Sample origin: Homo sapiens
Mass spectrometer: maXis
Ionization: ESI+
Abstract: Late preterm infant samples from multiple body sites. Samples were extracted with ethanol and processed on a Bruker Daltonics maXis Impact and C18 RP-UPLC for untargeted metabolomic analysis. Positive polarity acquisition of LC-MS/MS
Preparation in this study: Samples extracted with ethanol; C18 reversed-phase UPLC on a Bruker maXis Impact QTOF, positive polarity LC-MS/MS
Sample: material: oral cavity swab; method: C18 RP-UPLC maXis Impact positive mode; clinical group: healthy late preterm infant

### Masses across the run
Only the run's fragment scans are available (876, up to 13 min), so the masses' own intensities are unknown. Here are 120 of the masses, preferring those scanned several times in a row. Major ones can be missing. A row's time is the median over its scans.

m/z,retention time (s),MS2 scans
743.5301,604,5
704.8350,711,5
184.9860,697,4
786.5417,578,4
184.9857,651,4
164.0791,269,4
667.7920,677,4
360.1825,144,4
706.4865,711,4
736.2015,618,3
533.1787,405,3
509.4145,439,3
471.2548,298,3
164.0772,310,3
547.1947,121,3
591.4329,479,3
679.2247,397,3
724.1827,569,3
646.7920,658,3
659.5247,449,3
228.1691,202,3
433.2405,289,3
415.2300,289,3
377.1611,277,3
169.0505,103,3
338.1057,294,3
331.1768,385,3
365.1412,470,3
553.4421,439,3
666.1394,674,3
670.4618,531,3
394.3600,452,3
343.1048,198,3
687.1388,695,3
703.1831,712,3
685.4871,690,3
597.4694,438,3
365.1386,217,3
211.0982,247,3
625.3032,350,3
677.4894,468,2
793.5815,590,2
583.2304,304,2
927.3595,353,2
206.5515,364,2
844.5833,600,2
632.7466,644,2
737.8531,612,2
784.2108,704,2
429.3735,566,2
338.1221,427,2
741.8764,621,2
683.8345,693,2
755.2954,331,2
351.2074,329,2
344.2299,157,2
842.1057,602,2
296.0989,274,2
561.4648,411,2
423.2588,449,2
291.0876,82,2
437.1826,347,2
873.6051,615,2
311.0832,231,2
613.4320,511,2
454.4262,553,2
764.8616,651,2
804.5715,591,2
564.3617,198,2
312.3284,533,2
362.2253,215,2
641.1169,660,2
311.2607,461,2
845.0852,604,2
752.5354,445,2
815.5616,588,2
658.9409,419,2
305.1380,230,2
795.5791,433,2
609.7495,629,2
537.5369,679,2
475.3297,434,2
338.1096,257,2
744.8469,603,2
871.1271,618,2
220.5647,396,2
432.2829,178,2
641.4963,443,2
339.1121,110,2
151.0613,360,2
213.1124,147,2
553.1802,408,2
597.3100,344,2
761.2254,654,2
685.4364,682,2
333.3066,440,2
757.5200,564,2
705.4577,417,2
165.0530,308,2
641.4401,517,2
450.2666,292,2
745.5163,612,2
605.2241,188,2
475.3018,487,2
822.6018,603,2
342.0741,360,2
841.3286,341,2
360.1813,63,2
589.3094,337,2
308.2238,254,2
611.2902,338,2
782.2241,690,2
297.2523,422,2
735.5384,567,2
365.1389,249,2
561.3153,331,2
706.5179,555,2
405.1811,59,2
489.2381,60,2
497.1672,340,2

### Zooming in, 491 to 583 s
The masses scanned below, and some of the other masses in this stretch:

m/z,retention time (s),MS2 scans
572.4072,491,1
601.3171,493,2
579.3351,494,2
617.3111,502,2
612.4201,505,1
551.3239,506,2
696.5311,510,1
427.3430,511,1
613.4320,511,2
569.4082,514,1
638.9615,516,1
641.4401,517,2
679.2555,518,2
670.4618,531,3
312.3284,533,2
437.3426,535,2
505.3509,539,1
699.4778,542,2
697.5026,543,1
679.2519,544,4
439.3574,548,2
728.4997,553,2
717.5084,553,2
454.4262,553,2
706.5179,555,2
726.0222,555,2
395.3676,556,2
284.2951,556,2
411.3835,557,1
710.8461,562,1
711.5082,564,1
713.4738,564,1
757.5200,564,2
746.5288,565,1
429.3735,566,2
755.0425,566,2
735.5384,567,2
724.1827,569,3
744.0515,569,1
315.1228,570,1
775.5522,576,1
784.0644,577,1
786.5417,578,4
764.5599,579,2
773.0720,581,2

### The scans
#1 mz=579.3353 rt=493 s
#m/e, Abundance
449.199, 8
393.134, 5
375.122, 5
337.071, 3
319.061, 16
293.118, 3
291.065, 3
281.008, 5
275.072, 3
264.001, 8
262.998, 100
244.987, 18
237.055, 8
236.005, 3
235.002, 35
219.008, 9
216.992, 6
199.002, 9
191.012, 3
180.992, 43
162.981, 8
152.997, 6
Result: Best ion formula, uncertain: C28H52O10P+. A better scan would help confirm this.

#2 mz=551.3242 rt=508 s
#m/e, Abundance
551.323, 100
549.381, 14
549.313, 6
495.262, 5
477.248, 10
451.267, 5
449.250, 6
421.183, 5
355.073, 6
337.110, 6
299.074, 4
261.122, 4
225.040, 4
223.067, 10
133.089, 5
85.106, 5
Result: Ion C33H44FN2O4+, likely [M+H]+ of C33H43FN2O4; structure open. A better scan would help confirm this.
Annotated peaks: 223.067: C14H8FN2+; 421.183: C26H26FO4+; 449.250: C29H34FO3+; 477.248: C30H34FO4+ loss of C3H10N2; 495.262: C29H36FN2O4+ loss of C4H8; 551.323: C33H44FN2O4+ (precursor)
Possible structures for C33H43FN2O4 [M+H]+ (probability): Cc1nc2c(cc(C3CCC(C)(C)CC3)n2C)c(-c2cc(F)c3c(c2C)CCCO3)c1C(OC(C)(C)C)C(=O)O: 27%; not listed: 73%

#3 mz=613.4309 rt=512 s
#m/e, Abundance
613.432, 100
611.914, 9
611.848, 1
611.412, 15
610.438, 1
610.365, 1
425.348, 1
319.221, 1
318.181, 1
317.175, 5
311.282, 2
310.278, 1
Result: Best ion formula, uncertain: C32H62NaO9+. Another ion of the same compound would help confirm this.

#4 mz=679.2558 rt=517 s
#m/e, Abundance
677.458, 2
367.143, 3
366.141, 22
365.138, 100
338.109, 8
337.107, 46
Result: Candidate ion formulas, none certain: C33H43O15+, score 0.19; C40H39O10+, score 0.09; C28H43N2O17+, score 0.09. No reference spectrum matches.

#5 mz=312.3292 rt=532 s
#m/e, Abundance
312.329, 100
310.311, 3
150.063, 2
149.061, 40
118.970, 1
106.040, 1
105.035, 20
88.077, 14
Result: Ion formula C20H42NO+; adduct and structure open. A better scan would help confirm this.

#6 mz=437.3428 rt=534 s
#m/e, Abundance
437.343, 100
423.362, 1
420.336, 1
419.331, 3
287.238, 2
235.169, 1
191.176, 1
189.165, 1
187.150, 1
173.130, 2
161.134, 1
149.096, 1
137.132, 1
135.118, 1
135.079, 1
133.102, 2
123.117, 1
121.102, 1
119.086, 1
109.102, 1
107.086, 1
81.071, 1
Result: Ion formula C30H45O2+; adduct and structure open. Class: Prenol lipids.
Annotated peaks: 81.071: C6H9+; 107.086: C8H11+; 109.102: C8H13+; 119.086: C9H11+; 121.102: C9H13+; 123.117: C9H15+; 133.102: C10H13+; 135.079: C9H11O+; 135.118: C10H15+; 137.132: C10H17+; 149.096: C10H13O+; 161.134: C12H17+; 187.150: C14H19+; 189.165: C14H21+; 235.169: C15H23O2+; 287.238: C20H31O+; 419.331: C30H43O+ loss of H2O; 437.343: C30H45O2+ (precursor)
Possible structures for C30H44O2 [M+H]+ (probability): CC1CCC2(C)CCC3(C)C(=CC(=O)C4C5(C)C=CC(=O)C(C)(C)C5CCC43C)C2C1C (in silico): 11%; CC1(C)CCC2(C)CCC3(C)C(=CC(=O)C4C5(C)C=CC(=O)C(C)(C)C5CCC43C)C2C1 (in silico): 6%; CC1(C)CCC2(C)CCC3(C)C(C(=O)C=C4C5(C)C=CC(=O)C(C)(C)C5CCC43C)C2C1: 3%; not listed: 80%

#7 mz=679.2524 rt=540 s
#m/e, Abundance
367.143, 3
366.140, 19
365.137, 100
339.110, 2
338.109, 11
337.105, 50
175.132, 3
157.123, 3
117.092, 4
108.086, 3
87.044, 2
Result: Candidate ion formulas, none certain: C40H39O10+, score 0.15. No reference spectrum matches.

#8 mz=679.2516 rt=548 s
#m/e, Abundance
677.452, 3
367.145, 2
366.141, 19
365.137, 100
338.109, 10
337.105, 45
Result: Candidate ion formulas, none certain: C40H39O10+, score 0.11. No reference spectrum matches.

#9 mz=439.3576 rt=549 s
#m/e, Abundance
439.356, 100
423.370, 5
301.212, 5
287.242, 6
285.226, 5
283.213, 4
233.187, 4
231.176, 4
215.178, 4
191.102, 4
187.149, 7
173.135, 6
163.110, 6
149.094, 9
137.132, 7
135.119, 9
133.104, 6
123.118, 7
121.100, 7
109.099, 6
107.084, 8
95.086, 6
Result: Ion formula C30H47O2+; adduct and structure open.
Annotated peaks: 95.086: C7H11+; 107.084: C8H11+; 121.100: C9H13+; 123.118: C9H15+; 135.119: C10H15+; 137.132: C10H17+; 163.110: C11H15O+; 187.149: C14H19+; 215.178: C16H23+; 231.176: C16H23O+; 439.356: C30H47O2+ (precursor)

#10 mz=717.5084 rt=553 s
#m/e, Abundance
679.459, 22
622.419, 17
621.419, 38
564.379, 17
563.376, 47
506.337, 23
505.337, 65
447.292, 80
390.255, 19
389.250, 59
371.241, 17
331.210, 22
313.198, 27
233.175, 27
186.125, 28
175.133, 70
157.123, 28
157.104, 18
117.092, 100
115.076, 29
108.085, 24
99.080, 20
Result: Candidate ion formulas, none certain: C39H74O9P+, score 0.41; C46H69O6+, score 0.10. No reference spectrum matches.

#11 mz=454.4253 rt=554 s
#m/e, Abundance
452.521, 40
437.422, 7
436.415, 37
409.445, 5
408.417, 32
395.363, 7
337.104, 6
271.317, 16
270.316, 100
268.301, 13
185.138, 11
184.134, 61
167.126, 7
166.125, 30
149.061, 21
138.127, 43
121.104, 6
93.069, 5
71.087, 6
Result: [M+H]+ of C28H55NO3; a weak lead is 10-(octadecylamino)-10-oxodecanoic acid, CCCCCCCCCCCCCCCCCCNC(=O)CCCCCCCCC(=O)O or something close to it. Class: Fatty Acyls.
Annotated peaks: 71.087: C5H11+; 93.069: C7H9+; 138.127: C9H16N+; 184.134: C10H18NO2+; 268.301: C18H38N+; 270.316: C18H40N+; 408.417: C27H54NO+ loss of CH2O2; 436.415: C28H54NO2+ loss of H2O

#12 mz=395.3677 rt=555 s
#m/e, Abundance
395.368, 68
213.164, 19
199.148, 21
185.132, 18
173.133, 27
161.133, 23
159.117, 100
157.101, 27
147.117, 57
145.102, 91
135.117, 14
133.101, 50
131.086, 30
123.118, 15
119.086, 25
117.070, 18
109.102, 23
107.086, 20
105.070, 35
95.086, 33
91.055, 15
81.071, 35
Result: Best ion formula, uncertain: C29H47+. Class: Steroids and steroid derivatives.
Annotated peaks: 81.071: C6H9+; 91.055: C7H7+; 95.086: C7H11+; 105.070: C8H9+; 107.086: C8H11+; 109.102: C8H13+; 117.070: C9H9+; 119.086: C9H11+; 123.118: C9H15+; 131.086: C10H11+; 133.101: C10H13+; 135.117: C10H15+; 145.102: C11H13+; 147.117: C11H15+; 157.101: C12H13+; 159.117: C12H15+; 161.133: C12H17+; 173.133: C13H17+; 185.132: C14H17+; 199.148: C15H19+; 213.164: C16H21+; 395.368: C29H47+ (precursor)
Possible structures (probability): Ikshusterol, CCC(CCC(C)C1CCC2C3C(O)C=C4CC(O)CCC4(C)C3CCC12C)C(C)C as [M+H-2H2O]+: 19%; Stigmast-4-ene-3,6-diol, CCC(CCC(C)C1CCC2C3CC(O)C4=CC(O)CCC4(C)C3CCC12C)C(C)C as [M+H-2H2O]+: 4%; CCC(CCC(C)C1CCC2C3C=CC4=CC=CCC4(C)C3CCC12C)C(C)C as [M+H]+: 4%; not listed: 73%

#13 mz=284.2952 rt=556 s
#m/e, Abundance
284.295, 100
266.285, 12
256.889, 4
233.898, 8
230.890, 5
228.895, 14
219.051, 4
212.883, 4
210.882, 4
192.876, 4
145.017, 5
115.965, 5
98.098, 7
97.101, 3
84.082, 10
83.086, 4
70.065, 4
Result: Ion C18H38NO+, likely [M+H]+ of C18H37NO; structure open.

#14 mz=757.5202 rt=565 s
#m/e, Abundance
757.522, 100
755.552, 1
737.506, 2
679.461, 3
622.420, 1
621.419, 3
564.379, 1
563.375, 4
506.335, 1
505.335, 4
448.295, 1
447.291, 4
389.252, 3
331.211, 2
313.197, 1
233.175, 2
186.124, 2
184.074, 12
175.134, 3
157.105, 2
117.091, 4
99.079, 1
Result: Best ion formula, uncertain: C42H75N2NaO6P+. Another ion of the same compound would help confirm this.
Annotated peaks: 99.079: C6H11O+; 117.091: C6H13O2+; 186.124: C11H17NNa+; 757.522: C42H75N2NaO6P+ (precursor)

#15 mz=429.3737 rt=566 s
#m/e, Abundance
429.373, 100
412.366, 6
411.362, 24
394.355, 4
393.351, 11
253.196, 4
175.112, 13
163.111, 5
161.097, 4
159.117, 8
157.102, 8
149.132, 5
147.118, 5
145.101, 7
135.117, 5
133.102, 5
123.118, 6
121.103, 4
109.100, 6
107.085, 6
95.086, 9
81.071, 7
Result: [M+H]+ of C29H48O2; a weak lead is CCC(CCC(C)C1CCC2C3C(=O)C=C4CC(O)CCC4(C)C3CCC12C)C(C)C or something close to it. Class: Steroids and steroid derivatives.
Annotated peaks: 81.071: C6H9+; 95.086: C7H11+; 107.085: C8H11+; 109.100: C8H13+; 121.103: C9H13+; 123.118: C9H15+; 133.102: C10H13+; 135.117: C10H15+; 145.101: C11H13+; 147.118: C11H15+; 149.132: C11H17+; 157.102: C12H13+; 159.117: C12H15+; 161.097: C11H13O+; 163.111: C11H15O+; 175.112: C12H15O+; 393.351: C29H45+ loss of 2 H2O; 411.362: C29H47O+ loss of H2O; 429.373: C29H49O2+ (precursor)
Possible structures for C29H48O2 [M+H]+ (probability): CCC(CCC(C)C1CCC2C3C(=O)C=C4CC(O)CCC4(C)C3CCC12C)C(C)C: 24%; 6alpha-hydroxystigmast-4-en-3-one, CCC(CCC(C)C1CCC2C3CC(O)C4=CC(=O)CCC4(C)C3CCC12C)C(C)C: 10%; CCC(CCC(C)C1CCC2C3C(C=O)=C4CC(O)CCC4(C)C3CCC12C)C(C)C: 5%; not listed: 61%

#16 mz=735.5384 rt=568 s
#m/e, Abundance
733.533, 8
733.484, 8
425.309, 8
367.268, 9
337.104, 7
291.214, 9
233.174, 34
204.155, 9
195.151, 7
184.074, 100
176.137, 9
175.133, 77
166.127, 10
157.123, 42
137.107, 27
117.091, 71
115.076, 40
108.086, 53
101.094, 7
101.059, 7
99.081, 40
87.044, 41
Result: Best ion formula, uncertain: C42H76N2O6P+. A better scan would help confirm this.
Annotated peaks: 87.044: C4H7O2+; 99.081: C6H11O+; 101.059: C5H9O2+; 115.076: C6H11O2+; 117.091: C6H13O2+; 137.107: C8H13N2+; 157.123: C9H17O2+; 175.133: C9H19O3+

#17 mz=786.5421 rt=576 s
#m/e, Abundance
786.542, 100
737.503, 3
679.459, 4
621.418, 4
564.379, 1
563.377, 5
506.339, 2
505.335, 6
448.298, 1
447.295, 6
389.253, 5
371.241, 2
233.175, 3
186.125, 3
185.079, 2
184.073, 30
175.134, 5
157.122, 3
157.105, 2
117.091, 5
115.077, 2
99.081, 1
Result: Best ion formula, uncertain: C44H78NNaO7P+. Another ion of the same compound would help confirm this.
Annotated peaks: 99.081: C6H11O+; 115.077: C6H11O2+; 117.091: C6H13O2+; 157.122: C9H17O2+; 175.134: C9H19O3+; 186.125: C11H17NNa+; 233.175: C12H25O4+; 786.542: C44H78NNaO7P+ (precursor)

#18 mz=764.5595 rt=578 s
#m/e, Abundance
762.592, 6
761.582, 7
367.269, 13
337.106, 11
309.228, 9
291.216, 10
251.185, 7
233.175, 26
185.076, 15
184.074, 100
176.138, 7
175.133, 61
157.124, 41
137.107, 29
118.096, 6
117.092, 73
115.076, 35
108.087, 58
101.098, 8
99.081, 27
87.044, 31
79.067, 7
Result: Level 3: PC O-36:6 | C44H78NO7P | [M+H]+.
Annotated peaks: 87.044: C4H7O2+; 99.081: C6H11O+; 101.098: C6H13O+; 115.076: C6H11O2+; 117.092: C6H13O2+; 157.124: C9H17O2+; 175.133: C9H19O3+; 184.074: C5H15NO4P+; 233.175: C12H25O4+

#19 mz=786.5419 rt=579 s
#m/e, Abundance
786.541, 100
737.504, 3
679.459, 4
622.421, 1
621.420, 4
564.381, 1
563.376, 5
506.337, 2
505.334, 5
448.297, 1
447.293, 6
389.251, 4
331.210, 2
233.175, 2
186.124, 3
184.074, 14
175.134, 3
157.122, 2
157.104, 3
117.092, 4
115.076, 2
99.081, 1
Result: Comes out with scan 18, and together they fit one molecule, C44H78NO7P, as [M+H]+ there and [M+Na]+ here. The ion is then C44H78NNaO7P+.
Annotated peaks: 99.081: C6H11O+; 115.076: C6H11O2+; 117.092: C6H13O2+; 157.122: C9H17O2+; 175.134: C9H19O3+; 186.124: C11H17NNa+; 233.175: C12H25O4+; 786.541: C44H78NNaO7P+ (precursor)

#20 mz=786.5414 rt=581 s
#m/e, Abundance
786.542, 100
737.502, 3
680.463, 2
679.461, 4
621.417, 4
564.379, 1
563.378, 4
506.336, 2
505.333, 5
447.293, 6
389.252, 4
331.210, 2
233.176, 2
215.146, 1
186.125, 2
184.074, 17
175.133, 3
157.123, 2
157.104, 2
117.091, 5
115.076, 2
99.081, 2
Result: Elutes with scan 18, and the two masses fit one molecule, C44H78NO7P, as [M+H]+ there and [M+Na]+ here. So this ion is probably C44H78NNaO7P+.
Annotated peaks: 99.081: C6H11O+; 115.076: C6H11O2+; 117.091: C6H13O2+; 157.123: C9H17O2+; 175.133: C9H19O3+; 186.125: C11H17NNa+; 233.176: C12H25O4+; 786.542: C44H78NNaO7P+ (precursor)

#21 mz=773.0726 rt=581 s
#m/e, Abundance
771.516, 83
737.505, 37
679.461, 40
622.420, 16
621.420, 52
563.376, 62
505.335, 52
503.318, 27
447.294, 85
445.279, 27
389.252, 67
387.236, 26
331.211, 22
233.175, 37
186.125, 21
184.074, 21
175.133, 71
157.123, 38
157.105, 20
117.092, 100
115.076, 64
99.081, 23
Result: No confident formula. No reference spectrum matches.

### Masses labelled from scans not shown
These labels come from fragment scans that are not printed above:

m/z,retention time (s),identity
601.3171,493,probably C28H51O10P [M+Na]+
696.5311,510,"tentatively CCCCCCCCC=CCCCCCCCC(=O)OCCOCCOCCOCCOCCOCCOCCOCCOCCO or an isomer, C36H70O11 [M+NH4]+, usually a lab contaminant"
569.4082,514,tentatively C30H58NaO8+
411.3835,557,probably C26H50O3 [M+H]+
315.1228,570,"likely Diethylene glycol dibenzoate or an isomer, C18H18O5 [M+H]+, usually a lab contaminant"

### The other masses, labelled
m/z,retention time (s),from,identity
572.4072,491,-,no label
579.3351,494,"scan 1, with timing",probably [M+H]+ of the molecule that gives 601.3171 (C28H51O10P)
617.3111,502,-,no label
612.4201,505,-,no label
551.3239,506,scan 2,probably C33H43FN2O4 [M+H]+
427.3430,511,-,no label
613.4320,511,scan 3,tentatively C32H62NaO9+
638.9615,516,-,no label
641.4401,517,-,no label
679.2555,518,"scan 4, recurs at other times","no label (perhaps background, or a peak's tail)"
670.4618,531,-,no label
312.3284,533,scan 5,probably C20H42NO+
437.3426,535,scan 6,C30H45O2+
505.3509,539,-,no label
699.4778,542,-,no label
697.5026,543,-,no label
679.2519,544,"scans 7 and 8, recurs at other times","no label (perhaps background, or a peak's tail)"
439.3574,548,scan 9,C30H47O2+
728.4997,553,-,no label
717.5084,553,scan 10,no label
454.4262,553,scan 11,"tentatively 10-(octadecylamino)-10-oxodecanoic acid or an isomer, C28H55NO3 [M+H]+, usually a lab contaminant"
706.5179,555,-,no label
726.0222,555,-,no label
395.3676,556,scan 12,tentatively C29H47+
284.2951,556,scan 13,probably C18H37NO [M+H]+
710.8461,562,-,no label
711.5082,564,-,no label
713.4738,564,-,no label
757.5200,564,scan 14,tentatively C42H75N2NaO6P+
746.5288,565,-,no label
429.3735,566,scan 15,"tentatively CCC(CCC(C)C1CCC2C3C(=O)C=C4CC(O)CCC4(C)C3CCC12C)C(C)C or an isomer, C29H48O2 [M+H]+"
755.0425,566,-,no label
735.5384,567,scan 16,tentatively C42H76N2O6P+
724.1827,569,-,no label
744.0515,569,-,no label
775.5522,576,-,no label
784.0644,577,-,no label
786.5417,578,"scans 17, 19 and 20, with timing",probably [M+Na]+ of the molecule that gives 764.5599 (PC O-36:6)
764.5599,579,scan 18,"PC O-36:6, C44H78NO7P [M+H]+"
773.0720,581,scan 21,no label

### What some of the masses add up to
- At 493 s, 2 masses probably come from one molecule, C28H51O10P: 601.3171 [M+Na]+ and 579.3351 [M+H]+.
- At 579 s, 2 masses probably come from one molecule, PC O-36:6 (C44H78NO7P): 764.5599 [M+H]+ and 786.5417 [M+Na]+.